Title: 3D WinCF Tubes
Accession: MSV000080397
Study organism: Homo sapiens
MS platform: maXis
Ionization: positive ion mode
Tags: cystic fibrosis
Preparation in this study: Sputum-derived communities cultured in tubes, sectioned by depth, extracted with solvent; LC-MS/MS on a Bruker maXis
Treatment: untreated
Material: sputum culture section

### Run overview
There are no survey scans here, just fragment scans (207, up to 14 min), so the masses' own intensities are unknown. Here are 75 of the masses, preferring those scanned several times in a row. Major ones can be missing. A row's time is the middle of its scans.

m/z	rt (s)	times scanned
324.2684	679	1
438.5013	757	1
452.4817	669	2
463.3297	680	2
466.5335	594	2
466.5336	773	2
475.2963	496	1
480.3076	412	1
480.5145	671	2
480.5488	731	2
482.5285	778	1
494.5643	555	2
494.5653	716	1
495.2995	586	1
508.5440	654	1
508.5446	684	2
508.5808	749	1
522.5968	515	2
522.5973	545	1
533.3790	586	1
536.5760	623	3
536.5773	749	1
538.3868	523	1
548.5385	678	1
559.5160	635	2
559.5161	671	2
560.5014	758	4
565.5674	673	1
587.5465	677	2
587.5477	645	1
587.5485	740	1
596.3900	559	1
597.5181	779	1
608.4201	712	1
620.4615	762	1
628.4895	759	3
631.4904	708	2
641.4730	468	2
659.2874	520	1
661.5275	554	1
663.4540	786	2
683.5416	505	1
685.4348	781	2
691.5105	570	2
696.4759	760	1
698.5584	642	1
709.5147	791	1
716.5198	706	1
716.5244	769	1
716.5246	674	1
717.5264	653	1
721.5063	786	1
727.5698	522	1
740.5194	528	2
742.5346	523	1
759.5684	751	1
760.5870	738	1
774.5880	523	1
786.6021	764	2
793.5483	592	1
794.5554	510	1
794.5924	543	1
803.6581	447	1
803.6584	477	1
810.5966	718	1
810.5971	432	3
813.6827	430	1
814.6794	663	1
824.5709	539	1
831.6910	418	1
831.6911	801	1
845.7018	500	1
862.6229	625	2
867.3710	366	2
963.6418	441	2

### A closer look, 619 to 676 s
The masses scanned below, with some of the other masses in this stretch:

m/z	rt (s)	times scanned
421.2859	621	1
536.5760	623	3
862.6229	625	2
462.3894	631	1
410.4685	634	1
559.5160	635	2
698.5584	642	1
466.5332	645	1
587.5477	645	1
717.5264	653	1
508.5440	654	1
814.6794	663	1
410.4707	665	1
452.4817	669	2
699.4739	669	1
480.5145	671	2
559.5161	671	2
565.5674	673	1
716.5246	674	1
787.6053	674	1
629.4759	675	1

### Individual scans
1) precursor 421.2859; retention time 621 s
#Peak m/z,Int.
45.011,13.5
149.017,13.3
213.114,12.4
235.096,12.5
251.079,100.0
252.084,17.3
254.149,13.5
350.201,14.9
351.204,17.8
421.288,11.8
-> Ion formula probably C27H37N2O2+.
Peaks: 251.079 = C15H11N2O2+; 351.204 = C22H27N2O2+ (C5H10 lost); 421.288 = C27H37N2O2+ precursor
Candidates for C27H36N2O2 [M+H]+, with the chance of each: CCCCC(CC)CNc1ccc(NCCC(C)C)c2c1C(=O)c1ccccc1C2=O 13%; 1-(2-ethylhexylamino)-4-(pentylamino)anthracene-9,10-dione, CCCCCNc1ccc(NCC(CC)CCCC)c2c1C(=O)c1ccccc1C2=O 8%; other 79%

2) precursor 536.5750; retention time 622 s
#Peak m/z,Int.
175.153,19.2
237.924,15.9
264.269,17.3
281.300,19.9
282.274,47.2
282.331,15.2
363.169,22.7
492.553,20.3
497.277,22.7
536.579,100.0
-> Ion formula probably C36H74NO+. This scan alone may not settle the call. Some main peaks are unassigned, so the spectrum may be mixed.

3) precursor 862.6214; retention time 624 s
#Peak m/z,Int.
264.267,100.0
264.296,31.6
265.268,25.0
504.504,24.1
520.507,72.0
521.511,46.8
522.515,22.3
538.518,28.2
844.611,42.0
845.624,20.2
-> Likely the lipid Hex2Cer 34:1;O2 (C46H87NO13, [M+H]+).
Peaks: 264.267 = C18H34N+; 520.507 = C34H66NO2+; 538.518 = C34H68NO3+; 844.611 = C46H86NO12+ (H2O lost)

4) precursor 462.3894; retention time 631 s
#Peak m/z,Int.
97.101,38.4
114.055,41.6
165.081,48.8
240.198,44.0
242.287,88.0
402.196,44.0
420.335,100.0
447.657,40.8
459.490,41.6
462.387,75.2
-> Ion formula probably C27H53NNaO3+. This ion alone may not settle the call. Some main peaks are unassigned, so the spectrum may be mixed.

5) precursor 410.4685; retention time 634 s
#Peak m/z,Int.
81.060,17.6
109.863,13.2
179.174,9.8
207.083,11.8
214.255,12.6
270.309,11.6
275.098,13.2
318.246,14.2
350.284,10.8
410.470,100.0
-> Ion formula probably C28H60N+. This scan alone may not settle the call.

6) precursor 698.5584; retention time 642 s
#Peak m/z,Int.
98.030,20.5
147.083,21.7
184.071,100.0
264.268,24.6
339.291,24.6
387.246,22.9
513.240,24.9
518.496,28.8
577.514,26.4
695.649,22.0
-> Neutral losses: C6H12O6 to 518.496. Formula: undetermined. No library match.

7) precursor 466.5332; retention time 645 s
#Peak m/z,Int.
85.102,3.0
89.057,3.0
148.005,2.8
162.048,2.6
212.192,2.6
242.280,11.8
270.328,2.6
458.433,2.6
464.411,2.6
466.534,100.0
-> Ion formula probably C32H68N+.

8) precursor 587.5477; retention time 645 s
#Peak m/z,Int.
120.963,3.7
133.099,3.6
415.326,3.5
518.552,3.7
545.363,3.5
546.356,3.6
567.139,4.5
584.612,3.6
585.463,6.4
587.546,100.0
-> Ion formula C36H72N2NaO2+; adduct and structure open. This ion alone may not settle the call.

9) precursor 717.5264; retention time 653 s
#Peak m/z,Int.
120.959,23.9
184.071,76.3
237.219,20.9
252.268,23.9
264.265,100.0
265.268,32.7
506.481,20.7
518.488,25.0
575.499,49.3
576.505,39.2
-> Ion formula probably C39H75NO8P+. The selected precursor is its M+1 isotope peak.

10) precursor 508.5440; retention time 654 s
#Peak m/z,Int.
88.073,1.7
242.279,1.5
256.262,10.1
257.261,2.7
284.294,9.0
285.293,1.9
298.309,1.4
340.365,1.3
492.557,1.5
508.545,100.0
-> Ion C34H70NO+, likely [M+H]+ of C34H69NO; structure open.
Peaks: 256.262 = C16H34NO+; 284.294 = C18H38NO+; 298.309 = C19H40NO+; 508.545 = C34H70NO+ precursor

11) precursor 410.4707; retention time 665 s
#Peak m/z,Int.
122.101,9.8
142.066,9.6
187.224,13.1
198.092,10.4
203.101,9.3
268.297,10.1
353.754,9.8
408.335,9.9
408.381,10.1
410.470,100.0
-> Ion formula probably C28H60N+. This scan alone may not settle the call.

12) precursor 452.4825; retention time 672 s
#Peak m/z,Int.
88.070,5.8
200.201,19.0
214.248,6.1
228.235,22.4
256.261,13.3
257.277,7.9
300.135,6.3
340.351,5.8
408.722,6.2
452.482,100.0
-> Ion formula probably C30H62NO+.

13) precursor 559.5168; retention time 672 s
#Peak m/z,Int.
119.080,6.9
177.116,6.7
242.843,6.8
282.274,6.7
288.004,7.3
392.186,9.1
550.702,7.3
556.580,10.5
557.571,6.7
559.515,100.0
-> Ion formula probably C34H68N2NaO2+. This ion alone may not settle the call.

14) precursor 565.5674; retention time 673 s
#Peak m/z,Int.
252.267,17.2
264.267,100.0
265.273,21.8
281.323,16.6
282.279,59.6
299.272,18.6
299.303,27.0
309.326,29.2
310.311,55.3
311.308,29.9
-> Ion formula probably C36H73N2O2+. This scan alone may not settle the call.

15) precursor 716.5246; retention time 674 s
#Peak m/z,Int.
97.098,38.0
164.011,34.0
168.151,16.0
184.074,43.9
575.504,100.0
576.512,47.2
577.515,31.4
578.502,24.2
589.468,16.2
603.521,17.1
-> Ion formula probably C39H75NO8P+.
Peaks: 164.011 = C4H7NO4P+; 575.504 = C37H67O4+; 576.512 = C33H71NO4P+; 577.515 = C37H69O4+

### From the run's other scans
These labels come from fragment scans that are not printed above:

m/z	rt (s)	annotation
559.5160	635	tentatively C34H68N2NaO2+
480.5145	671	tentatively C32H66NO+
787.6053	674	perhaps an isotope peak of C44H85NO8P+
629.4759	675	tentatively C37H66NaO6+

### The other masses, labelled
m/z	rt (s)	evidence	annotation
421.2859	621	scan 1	tentatively C27H37N2O2+
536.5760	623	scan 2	tentatively C36H74NO+ (the spectrum may be mixed)
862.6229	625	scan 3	likely Hex2Cer 34:1;O2, C46H87NO13 [M+H]+
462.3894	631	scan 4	tentatively C27H53NNaO3+ (the spectrum may be mixed)
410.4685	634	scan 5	tentatively C28H60N+
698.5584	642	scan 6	unknown
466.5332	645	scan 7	tentatively C32H68N+
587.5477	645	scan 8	probably C36H72N2NaO2+
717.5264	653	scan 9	perhaps an isotope peak of C39H75NO8P+
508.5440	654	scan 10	probably C34H69NO [M+H]+
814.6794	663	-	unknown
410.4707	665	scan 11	tentatively C28H60N+
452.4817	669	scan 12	tentatively C30H62NO+
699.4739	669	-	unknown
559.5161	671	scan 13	tentatively C34H68N2NaO2+
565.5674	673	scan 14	tentatively C36H73N2O2+
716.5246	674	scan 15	tentatively C39H75NO8P+